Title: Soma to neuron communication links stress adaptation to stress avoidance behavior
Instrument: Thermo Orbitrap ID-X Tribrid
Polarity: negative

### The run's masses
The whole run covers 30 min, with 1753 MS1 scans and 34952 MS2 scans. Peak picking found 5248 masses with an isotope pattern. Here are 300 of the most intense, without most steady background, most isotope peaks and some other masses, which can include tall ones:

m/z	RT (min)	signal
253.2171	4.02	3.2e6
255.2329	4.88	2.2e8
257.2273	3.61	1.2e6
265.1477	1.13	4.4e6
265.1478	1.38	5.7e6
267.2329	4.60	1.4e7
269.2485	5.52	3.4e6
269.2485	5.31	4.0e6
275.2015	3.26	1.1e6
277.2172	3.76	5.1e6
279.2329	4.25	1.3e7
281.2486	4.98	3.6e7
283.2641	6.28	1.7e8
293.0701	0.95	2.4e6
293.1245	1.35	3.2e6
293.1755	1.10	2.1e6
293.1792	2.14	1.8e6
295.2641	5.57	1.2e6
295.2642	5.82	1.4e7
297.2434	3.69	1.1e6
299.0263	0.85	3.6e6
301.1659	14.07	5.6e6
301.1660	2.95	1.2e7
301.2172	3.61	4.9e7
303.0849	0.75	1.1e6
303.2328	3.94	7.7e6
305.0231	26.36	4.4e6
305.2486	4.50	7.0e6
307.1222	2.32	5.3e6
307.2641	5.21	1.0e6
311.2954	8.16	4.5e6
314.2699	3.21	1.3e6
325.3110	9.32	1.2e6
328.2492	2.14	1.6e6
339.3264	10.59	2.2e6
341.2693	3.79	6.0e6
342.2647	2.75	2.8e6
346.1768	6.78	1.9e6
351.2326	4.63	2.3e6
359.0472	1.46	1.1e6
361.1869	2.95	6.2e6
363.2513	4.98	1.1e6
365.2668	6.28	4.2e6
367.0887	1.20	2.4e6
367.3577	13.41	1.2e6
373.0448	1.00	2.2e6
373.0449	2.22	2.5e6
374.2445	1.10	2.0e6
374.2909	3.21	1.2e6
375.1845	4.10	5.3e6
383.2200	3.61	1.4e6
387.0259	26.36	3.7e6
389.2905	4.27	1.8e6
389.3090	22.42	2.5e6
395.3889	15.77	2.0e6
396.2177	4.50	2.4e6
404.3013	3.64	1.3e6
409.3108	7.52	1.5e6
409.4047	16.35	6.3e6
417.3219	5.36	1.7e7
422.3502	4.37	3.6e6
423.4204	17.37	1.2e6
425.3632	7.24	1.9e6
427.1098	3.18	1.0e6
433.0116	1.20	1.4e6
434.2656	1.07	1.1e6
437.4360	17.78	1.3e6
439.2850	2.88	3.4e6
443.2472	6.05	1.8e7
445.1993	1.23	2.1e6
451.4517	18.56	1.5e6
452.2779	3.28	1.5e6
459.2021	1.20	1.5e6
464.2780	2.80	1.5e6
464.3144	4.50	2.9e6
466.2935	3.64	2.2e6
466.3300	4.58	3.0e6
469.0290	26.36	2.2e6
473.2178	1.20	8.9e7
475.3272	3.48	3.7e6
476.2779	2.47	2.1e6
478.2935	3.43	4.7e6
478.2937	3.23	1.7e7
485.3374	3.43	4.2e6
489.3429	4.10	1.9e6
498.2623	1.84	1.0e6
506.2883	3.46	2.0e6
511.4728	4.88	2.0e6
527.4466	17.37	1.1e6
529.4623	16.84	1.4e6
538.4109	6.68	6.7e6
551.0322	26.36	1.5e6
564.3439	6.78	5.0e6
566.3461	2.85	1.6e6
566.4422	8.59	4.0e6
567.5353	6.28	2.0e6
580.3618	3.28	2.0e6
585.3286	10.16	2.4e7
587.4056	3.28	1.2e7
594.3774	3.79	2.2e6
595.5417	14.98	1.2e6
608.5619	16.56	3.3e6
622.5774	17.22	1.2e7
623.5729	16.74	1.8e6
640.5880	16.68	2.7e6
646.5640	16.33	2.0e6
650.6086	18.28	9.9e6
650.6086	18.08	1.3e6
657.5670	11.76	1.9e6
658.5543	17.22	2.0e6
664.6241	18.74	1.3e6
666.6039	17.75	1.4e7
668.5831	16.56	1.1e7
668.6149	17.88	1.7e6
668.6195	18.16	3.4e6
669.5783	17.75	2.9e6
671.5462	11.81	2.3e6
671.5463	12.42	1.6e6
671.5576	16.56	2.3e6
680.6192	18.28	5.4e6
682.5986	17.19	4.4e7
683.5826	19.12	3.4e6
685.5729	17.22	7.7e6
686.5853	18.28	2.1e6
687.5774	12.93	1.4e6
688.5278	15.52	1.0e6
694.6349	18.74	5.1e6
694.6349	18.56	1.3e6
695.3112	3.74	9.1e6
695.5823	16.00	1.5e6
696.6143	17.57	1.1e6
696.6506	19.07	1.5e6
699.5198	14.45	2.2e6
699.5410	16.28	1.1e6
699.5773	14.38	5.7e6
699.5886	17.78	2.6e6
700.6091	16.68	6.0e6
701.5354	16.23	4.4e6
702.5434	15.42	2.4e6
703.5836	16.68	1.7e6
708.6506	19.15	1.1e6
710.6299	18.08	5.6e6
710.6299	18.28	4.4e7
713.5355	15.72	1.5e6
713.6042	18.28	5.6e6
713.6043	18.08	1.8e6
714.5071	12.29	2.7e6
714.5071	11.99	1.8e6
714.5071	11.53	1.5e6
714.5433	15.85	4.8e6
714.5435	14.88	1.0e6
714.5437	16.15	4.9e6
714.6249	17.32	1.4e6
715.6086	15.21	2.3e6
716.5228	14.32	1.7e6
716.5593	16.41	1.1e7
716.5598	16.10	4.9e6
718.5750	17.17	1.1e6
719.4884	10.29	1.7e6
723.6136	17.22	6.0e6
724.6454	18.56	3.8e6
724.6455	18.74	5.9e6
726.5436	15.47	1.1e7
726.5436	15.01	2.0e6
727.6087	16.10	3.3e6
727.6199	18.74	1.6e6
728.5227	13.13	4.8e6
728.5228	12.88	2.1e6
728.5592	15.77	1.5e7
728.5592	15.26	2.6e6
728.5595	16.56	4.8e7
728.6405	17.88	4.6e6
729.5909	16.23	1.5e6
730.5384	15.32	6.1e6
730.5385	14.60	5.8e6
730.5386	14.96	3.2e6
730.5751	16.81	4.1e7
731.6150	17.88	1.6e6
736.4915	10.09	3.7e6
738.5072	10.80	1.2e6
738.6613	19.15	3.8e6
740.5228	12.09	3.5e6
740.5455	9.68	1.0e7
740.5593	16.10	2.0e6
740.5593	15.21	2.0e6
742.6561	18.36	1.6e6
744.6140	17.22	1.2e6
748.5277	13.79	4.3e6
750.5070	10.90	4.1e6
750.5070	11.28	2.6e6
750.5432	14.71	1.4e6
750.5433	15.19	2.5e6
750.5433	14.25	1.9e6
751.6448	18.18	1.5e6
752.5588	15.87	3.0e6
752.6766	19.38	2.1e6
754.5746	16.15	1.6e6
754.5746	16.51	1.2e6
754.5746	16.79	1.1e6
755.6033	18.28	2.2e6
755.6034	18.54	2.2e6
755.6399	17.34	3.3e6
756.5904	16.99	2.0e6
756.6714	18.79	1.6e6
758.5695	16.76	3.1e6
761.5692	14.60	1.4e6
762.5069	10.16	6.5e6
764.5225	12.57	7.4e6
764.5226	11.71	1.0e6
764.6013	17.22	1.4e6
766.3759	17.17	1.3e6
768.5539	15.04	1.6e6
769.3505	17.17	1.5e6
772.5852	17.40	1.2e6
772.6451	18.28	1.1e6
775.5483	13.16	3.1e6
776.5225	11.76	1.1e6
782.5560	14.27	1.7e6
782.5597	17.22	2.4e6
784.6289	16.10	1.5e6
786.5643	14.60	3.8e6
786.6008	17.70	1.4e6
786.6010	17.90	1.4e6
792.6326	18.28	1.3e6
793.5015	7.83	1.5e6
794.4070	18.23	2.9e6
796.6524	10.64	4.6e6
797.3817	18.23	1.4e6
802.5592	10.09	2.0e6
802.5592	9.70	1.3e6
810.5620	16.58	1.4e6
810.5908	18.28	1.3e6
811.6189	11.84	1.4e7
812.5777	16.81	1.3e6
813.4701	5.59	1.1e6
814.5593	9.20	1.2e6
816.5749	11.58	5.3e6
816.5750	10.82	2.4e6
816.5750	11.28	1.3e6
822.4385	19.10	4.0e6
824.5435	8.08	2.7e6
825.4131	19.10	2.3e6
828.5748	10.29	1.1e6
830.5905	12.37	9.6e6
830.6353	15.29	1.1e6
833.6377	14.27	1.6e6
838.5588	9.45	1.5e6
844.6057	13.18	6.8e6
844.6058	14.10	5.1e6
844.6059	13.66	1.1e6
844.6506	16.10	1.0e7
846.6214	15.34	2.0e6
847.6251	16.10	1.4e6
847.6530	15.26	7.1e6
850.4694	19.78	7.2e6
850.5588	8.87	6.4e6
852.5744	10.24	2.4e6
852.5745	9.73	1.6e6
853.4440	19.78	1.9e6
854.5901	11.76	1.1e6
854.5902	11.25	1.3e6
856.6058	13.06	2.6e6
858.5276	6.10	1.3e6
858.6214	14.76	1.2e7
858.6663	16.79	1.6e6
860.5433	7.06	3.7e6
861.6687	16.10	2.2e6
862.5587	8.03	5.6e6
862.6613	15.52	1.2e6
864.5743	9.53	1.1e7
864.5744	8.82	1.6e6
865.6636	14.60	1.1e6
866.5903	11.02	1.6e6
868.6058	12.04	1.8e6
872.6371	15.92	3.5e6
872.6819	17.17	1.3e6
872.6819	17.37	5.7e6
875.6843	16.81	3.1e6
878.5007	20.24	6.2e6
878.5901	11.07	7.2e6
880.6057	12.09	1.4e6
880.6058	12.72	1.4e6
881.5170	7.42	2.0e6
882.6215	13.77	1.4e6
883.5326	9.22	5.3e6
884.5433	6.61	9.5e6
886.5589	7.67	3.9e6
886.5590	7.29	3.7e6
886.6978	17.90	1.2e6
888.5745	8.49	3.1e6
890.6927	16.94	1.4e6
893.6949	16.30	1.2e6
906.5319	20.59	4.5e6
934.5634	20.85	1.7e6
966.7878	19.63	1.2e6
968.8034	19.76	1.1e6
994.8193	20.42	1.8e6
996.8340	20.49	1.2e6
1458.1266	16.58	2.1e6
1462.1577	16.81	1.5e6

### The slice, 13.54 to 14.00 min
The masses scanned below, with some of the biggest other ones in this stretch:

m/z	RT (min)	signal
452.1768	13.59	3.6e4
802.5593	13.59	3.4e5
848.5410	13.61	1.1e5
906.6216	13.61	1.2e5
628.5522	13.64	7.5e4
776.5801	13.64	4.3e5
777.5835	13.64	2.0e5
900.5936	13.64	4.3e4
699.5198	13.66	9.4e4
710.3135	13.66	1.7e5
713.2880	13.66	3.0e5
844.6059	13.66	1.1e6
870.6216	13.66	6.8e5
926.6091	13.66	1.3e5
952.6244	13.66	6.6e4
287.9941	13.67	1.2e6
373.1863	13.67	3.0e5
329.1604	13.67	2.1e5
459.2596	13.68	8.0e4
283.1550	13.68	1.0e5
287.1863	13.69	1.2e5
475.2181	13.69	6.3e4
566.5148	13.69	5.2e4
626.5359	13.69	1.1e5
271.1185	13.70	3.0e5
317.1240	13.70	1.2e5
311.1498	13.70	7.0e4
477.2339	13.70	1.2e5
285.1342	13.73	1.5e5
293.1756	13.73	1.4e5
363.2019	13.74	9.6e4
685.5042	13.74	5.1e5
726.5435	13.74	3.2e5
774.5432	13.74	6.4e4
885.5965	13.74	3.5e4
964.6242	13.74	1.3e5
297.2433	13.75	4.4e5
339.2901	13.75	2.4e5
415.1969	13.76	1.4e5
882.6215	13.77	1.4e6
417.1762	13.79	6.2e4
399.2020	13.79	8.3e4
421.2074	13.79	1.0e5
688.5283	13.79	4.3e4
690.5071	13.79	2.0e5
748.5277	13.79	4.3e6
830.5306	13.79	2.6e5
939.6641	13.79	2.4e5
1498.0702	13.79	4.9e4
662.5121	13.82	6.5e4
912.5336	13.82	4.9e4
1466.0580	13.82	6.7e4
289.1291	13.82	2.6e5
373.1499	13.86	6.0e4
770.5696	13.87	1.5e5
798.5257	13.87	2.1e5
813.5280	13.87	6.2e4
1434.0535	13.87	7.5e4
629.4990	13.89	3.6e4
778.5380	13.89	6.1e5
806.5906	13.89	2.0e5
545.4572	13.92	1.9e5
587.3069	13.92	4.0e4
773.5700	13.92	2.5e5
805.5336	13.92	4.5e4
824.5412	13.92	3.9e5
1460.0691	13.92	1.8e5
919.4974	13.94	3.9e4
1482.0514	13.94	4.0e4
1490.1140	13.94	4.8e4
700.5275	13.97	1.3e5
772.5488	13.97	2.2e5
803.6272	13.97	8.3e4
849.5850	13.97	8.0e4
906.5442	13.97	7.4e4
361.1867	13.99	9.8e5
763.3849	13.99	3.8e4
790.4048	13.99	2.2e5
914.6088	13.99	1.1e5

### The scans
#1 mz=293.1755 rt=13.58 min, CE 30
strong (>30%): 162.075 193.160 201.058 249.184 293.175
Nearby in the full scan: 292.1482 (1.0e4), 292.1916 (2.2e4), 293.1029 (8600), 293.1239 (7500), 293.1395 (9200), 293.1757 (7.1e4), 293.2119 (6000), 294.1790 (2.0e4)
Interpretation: Likely formula C17H26O4 ([M-H]-, ion C17H25O4-).

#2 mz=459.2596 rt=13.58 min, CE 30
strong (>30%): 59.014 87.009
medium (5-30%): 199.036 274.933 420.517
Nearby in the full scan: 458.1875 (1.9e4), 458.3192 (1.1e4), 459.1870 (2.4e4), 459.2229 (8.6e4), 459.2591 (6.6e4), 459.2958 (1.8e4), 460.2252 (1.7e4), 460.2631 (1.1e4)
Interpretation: Tentative composition C23H39O9-. This scan alone may not settle the call. Confidence 0.86. The spectrum may be mixed.
Peak formulas, by exact mass: m/z 87.009 C3H3O3-; m/z 59.014 C2H3O2-

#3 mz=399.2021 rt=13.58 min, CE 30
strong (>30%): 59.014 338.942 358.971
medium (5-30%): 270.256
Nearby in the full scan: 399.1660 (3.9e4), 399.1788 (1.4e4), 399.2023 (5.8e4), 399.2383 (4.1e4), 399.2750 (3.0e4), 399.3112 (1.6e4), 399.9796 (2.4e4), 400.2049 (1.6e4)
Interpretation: Tentative composition C20H31O8-. Confidence 0.75. The spectrum may be mixed.
Peak formulas, by exact mass: m/z 59.014 C2H3O2-

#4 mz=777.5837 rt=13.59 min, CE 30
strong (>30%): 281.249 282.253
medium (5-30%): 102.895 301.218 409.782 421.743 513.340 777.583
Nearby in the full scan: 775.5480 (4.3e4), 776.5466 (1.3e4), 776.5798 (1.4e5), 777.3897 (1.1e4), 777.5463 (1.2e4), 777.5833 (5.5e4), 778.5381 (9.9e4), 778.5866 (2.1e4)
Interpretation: A weak lead: PC O-33:1, C41H82NO7P, [M+HCOO]-. The selected precursor is its M+1 isotope peak. Confidence 0.69.

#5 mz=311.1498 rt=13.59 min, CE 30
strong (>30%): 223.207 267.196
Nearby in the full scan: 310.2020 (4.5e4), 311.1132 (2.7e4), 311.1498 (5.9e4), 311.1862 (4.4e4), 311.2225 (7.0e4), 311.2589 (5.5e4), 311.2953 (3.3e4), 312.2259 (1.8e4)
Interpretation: Tentative composition C16H23O6-. Another ion of the same compound would help confirm this. The spectrum may be mixed.

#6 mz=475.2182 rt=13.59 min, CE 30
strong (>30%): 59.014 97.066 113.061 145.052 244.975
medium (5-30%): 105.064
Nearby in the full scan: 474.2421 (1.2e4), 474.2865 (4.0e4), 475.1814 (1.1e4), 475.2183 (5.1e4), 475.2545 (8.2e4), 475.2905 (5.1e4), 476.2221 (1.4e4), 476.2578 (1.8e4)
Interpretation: Tentative composition C22H35O11-. Another ion of the same compound would help confirm this. Confidence 0.75. The spectrum may be mixed.
Peak formulas, by exact mass: m/z 113.061 C6H9O2-; m/z 97.066 C6H9O-; m/z 59.014 C2H3O2-

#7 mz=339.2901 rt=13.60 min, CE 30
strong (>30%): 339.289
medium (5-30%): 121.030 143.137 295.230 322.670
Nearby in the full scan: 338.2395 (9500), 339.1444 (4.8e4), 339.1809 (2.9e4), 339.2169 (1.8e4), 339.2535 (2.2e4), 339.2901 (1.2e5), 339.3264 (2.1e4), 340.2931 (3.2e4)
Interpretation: The ion is C21H39O3-. This scan alone may not settle the call. The spectrum may be mixed.

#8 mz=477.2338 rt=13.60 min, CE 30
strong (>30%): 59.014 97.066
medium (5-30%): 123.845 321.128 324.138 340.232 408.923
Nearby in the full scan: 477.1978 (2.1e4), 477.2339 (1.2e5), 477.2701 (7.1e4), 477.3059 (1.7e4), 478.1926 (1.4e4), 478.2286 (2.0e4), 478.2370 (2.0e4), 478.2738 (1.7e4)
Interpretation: The ion is C22H37O11-. This scan alone may not settle the call. Confidence 0.94.
Peak formulas, by exact mass: m/z 97.066 C6H9O-; m/z 59.014 C2H3O2-

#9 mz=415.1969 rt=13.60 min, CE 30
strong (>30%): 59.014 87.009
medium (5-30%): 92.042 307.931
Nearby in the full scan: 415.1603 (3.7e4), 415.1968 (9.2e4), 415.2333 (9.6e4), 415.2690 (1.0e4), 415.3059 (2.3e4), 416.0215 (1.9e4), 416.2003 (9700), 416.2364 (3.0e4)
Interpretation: The ion is C20H31O9-. This scan alone may not settle the call. Confidence 0.94. The spectrum may be mixed.
Peak formulas, by exact mass: m/z 87.009 C3H3O3-; m/z 59.014 C2H3O2-

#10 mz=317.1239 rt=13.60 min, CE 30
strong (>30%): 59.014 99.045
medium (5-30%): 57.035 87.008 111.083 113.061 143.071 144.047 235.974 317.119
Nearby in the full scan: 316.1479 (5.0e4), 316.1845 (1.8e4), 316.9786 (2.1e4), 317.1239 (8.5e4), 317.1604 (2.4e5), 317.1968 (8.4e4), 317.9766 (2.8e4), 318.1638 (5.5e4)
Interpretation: The ion is C14H21O8-. This scan alone may not settle the call. Confidence 0.97. The spectrum may be mixed.
Peak formulas, by exact mass: m/z 143.071 C7H11O3-; m/z 113.061 C6H9O2-; m/z 99.045 C5H7O2-; m/z 87.008 C3H3O3-; m/z 59.014 C2H3O2-; m/z 57.035 C3H5O-

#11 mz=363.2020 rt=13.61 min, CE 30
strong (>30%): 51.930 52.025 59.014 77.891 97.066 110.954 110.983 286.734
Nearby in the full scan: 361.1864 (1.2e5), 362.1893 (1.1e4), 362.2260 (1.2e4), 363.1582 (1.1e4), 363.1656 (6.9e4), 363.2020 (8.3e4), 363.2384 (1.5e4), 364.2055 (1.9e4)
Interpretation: Tentative composition C17H31O8-. Some main peaks are unassigned, so the spectrum may be mixed. The spectrum may be mixed.

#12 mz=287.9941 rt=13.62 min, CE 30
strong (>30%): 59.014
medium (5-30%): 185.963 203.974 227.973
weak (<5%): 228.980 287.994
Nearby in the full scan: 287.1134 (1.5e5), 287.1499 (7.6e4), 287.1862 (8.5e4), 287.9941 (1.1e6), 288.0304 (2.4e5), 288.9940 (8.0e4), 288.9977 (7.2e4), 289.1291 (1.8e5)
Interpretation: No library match. Candidate ion formulas, none certain: C8H8N3O5P2- 0.61. If right, neutral C8H9N3O5P2, [M-H]-. Assuming C8H8N3O5P2-: assigned ions: 227.973 C6H4N3O3P2-, 203.974 C4H4N3O3P2-, 59.014 C2H3O2-. Losses from the precursor: C2H4O2 to 227.973.

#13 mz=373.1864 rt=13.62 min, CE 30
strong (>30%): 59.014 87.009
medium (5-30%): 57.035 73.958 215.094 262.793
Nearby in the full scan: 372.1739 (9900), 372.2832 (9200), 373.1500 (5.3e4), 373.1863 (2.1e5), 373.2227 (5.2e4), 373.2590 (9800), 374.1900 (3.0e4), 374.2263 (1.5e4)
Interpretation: Tentative composition C18H29O8-. Confidence 0.65.
Peak formulas, by exact mass: m/z 87.009 C3H3O3-; m/z 59.014 C2H3O2-; m/z 57.035 C3H5O-

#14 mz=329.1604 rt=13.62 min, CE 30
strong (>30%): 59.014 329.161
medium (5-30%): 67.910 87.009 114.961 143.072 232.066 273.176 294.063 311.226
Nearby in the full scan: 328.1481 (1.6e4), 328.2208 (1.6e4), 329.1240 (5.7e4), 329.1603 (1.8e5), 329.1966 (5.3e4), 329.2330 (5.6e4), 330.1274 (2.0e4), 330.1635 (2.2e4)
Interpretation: Tentative composition C16H25O7-. This scan alone may not settle the call. Confidence 0.88. The spectrum may be mixed.
Peak formulas, by exact mass: m/z 329.161 C16H25O7- precursor; m/z 143.072 C7H11O3-; m/z 87.009 C3H3O3-; m/z 59.014 C2H3O2-

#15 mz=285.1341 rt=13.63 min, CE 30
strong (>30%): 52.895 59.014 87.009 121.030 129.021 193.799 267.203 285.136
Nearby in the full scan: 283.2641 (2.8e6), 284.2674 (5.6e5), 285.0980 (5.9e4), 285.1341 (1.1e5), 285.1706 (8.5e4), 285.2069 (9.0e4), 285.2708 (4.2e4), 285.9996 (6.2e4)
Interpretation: The ion is C14H21O6-. This scan alone may not settle the call. Confidence 0.97. The spectrum may be mixed.
Peak formulas, by exact mass: m/z 285.136 C14H21O6- precursor; m/z 121.030 C7H5O2-; m/z 87.009 C3H3O3-; m/z 59.014 C2H3O2-

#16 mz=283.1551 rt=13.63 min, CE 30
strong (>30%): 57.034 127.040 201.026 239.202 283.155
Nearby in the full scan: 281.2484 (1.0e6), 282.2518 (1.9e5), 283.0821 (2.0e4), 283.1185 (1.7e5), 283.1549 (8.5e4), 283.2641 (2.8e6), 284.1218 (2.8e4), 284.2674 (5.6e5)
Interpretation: The ion is C15H23O5-. This scan alone may not settle the call. The spectrum may be mixed.

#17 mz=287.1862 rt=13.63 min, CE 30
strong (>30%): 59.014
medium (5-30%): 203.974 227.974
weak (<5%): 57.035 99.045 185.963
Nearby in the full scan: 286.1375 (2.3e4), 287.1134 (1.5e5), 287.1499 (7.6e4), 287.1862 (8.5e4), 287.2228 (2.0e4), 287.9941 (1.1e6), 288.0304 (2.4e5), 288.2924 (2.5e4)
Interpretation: Tentative composition C15H27O5-. Another ion of the same compound would help confirm this. Confidence 0.83. The spectrum may be mixed.
Peak formulas, by exact mass: m/z 59.014 C2H3O2-

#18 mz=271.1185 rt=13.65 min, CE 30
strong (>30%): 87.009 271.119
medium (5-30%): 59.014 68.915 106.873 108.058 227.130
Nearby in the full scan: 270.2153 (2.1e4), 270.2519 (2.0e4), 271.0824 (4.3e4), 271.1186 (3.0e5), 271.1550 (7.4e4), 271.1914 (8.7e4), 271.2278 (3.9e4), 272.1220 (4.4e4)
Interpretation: Tentative composition C13H19O6-. This scan alone may not settle the call. Confidence 0.88.
Peak formulas, by exact mass: m/z 271.119 C13H19O6- precursor; m/z 227.130 C12H19O4- loss of CO2; m/z 108.058 C7H8O-•; m/z 87.009 C3H3O3-; m/z 59.014 C2H3O2-

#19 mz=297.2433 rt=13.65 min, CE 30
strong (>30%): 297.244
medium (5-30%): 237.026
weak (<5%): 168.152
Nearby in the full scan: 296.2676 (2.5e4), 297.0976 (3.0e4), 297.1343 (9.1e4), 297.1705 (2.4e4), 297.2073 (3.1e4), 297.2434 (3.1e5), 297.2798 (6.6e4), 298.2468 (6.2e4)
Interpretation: Tentative composition C18H33O3-. This scan alone may not settle the call.

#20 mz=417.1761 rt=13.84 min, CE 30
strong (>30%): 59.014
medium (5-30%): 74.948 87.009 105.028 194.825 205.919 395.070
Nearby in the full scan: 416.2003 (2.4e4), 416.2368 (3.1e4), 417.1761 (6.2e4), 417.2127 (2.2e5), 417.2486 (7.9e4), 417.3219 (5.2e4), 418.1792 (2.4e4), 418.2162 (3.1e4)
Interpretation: Tentative composition C19H29O10-. Confidence 0.65. The spectrum may be mixed.
Peak formulas, by exact mass: m/z 87.009 C3H3O3-; m/z 59.014 C2H3O2-

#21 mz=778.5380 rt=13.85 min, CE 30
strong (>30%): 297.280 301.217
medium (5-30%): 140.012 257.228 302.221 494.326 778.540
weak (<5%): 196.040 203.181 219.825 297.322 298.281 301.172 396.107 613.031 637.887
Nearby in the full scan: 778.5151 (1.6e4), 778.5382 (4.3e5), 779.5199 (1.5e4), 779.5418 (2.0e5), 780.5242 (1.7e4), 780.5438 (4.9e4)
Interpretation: Level 3: PE 19:0_20:5 | C44H78NO8P | [M-H]-.
Peak formulas, by exact mass: m/z 778.540 C44H77NO8P- precursor; m/z 494.326 C24H49NO7P-; m/z 301.217 C20H29O2-; m/z 297.280 C19H37O2-; m/z 257.228 C19H29-; m/z 203.181 C15H23-; m/z 140.012 C2H7NO4P-

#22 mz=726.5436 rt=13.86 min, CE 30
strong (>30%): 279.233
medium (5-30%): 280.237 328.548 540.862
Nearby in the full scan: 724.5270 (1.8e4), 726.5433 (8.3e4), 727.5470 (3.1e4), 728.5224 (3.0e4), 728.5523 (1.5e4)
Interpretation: Likely formula C41H78NO7P ([M-H]-, ion C41H77NO7P-). Confidence 0.98. Class: Glycerophospholipids.
Peak formulas, by exact mass: m/z 279.233 C18H31O2-

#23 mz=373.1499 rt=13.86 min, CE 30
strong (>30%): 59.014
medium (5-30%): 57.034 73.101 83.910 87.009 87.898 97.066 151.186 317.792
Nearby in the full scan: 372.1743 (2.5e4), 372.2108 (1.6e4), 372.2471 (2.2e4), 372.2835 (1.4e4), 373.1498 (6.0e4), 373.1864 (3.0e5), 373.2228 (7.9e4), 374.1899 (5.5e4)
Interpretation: Tentative composition C17H25O9-. This scan alone may not settle the call. Confidence 0.87. The spectrum may be mixed.
Peak formulas, by exact mass: m/z 97.066 C6H9O-; m/z 87.009 C3H3O3-; m/z 59.014 C2H3O2-; m/z 57.034 C3H5O-

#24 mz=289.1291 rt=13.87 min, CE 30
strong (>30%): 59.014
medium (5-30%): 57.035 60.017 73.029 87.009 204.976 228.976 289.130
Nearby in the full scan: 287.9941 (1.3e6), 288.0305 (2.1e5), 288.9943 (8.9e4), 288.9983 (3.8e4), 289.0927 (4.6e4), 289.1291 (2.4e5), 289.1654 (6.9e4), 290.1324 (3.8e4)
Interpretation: Tentative composition C13H21O7-. This scan alone may not settle the call. Confidence 0.90. The spectrum may be mixed.
Peak formulas, by exact mass: m/z 289.130 C13H21O7- precursor; m/z 87.009 C3H3O3-; m/z 73.029 C3H5O2-; m/z 59.014 C2H3O2-; m/z 57.035 C3H5O-

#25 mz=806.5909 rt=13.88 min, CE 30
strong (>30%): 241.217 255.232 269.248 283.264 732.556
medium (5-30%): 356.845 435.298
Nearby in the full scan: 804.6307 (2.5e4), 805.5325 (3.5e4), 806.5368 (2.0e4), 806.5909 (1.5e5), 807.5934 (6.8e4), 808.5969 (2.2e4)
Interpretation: Fragments are those of a phosphatidylcholine. Mass fits PC 33:0, C41H82NO8P, as [M+CH3COO]-.
Peak formulas, by exact mass: m/z 732.556 C40H79NO8P- loss of C3H6O2; m/z 283.264 C18H35O2-; m/z 269.248 C17H33O2-; m/z 255.232 C16H31O2-; m/z 241.217 C15H29O2-

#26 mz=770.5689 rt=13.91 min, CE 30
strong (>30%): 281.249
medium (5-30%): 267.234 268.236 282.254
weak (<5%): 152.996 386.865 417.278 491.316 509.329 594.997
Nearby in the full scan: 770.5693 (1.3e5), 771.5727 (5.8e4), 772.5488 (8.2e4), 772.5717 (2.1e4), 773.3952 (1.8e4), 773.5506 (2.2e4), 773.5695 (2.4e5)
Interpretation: Likely formula C43H82NO8P ([M-H]-, ion C43H81NO8P-). Confidence 0.94. Class: Glycerophospholipids.
Peak formulas, by exact mass: m/z 281.249 C18H33O2-; m/z 267.234 C17H31O2-

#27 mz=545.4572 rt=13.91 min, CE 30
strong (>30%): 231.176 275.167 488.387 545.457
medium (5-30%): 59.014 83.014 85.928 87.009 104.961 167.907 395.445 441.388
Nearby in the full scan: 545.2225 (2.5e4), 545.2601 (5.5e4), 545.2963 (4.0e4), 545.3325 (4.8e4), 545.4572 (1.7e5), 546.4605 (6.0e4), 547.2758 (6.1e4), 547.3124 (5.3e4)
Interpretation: Tentative composition C35H61O4-. This scan alone may not settle the call.

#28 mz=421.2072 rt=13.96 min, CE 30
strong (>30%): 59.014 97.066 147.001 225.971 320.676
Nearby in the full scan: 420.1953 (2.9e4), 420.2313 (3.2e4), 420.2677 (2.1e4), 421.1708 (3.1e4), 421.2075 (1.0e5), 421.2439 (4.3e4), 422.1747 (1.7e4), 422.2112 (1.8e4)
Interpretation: The ion is C19H33O10-. Confidence 0.90.
Peak formulas, by exact mass: m/z 97.066 C6H9O-; m/z 59.014 C2H3O2-

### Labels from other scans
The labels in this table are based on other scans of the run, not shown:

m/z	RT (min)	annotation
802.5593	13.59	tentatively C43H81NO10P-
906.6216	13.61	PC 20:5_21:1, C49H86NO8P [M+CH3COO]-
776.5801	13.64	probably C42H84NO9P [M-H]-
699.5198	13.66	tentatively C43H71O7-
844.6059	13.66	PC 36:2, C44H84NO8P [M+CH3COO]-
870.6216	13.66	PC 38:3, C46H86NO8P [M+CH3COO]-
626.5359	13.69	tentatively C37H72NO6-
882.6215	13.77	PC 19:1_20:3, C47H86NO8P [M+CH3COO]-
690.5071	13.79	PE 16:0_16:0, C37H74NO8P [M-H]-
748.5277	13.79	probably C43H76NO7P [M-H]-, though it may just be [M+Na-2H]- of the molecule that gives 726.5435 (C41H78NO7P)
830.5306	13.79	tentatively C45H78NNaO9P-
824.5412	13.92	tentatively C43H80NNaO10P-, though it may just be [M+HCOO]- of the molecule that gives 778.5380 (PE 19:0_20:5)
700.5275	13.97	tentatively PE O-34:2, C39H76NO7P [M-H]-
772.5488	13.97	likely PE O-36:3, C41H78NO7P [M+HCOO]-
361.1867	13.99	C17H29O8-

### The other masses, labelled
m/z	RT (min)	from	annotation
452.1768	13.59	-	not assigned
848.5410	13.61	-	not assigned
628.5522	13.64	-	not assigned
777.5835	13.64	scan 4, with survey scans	probably an isotope peak of 776.5801
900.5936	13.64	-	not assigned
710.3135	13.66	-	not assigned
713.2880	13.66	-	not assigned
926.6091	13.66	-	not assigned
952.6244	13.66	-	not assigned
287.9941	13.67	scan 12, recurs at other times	not assigned (perhaps background, or a peak's tail)
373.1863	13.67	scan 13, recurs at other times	tentatively C18H29O8- (perhaps background, or a peak's tail)
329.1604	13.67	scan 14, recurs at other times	tentatively C16H25O7- (the spectrum may be mixed) (perhaps background, or a peak's tail)
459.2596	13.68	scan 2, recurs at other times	tentatively C23H39O9- (the spectrum may be mixed) (perhaps background, or a peak's tail)
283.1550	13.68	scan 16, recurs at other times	probably C15H23O5- (the spectrum may be mixed) (perhaps background, or a peak's tail)
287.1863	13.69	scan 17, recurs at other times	tentatively C15H27O5- (the spectrum may be mixed) (perhaps background, or a peak's tail)
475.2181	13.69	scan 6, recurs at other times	tentatively C22H35O11- (the spectrum may be mixed) (perhaps background, or a peak's tail)
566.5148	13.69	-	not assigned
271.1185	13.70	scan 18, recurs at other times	tentatively C13H19O6- (perhaps background, or a peak's tail)
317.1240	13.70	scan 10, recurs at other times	probably C14H21O8- (the spectrum may be mixed) (perhaps background, or a peak's tail)
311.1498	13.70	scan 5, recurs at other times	tentatively C16H23O6- (the spectrum may be mixed) (perhaps background, or a peak's tail)
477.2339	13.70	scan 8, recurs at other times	probably C22H37O11- (perhaps background, or a peak's tail)
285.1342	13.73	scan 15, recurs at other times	probably C14H21O6- (the spectrum may be mixed) (perhaps background, or a peak's tail)
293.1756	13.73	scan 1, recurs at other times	probably C17H26O4 [M-H]- (perhaps background, or a peak's tail)
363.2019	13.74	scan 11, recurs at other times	tentatively C17H31O8- (the spectrum may be mixed) (perhaps background, or a peak's tail)
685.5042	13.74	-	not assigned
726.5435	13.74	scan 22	probably C41H78NO7P [M-H]-
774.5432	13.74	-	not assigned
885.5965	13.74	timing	probably [M+NO3]- of the molecule that gives 882.6215 (PC 19:1_20:3)
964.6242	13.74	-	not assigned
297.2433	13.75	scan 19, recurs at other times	tentatively C18H33O3- (perhaps background, or a peak's tail)
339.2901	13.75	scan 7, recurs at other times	probably C21H39O3- (the spectrum may be mixed) (perhaps background, or a peak's tail)
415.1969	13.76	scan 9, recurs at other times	probably C20H31O9- (the spectrum may be mixed) (perhaps background, or a peak's tail)
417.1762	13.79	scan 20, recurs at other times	tentatively C19H29O10- (the spectrum may be mixed) (perhaps background, or a peak's tail)
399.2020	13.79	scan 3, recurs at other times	tentatively C20H31O8- (the spectrum may be mixed) (perhaps background, or a peak's tail)
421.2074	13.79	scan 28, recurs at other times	C19H33O10- (perhaps background, or a peak's tail)
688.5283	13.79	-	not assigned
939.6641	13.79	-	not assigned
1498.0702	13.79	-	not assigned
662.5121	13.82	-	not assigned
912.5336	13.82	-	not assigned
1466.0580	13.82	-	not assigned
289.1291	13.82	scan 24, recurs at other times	tentatively C13H21O7- (the spectrum may be mixed) (perhaps background, or a peak's tail)
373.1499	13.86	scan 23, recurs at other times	tentatively C17H25O9- (the spectrum may be mixed) (perhaps background, or a peak's tail)
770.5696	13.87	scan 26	probably C43H82NO8P [M-H]-
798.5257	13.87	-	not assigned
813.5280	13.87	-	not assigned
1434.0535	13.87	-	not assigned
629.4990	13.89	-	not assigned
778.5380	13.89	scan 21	PE 19:0_20:5, C44H78NO8P [M-H]-
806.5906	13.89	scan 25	PC 33:0, C41H82NO8P [M+CH3COO]-
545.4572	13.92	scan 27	tentatively C35H61O4-
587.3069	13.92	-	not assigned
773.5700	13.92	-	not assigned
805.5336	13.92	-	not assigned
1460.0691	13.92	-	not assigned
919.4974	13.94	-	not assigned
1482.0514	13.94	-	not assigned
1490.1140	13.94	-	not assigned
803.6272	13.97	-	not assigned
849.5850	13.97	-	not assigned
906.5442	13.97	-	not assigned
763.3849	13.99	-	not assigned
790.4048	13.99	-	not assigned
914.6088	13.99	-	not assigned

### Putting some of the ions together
- At 13.77 min, 2 masses probably come from one molecule, PC 19:1_20:3 (C47H86NO8P): 882.6215 [M+CH3COO]- and 885.5965 [M+NO3]-.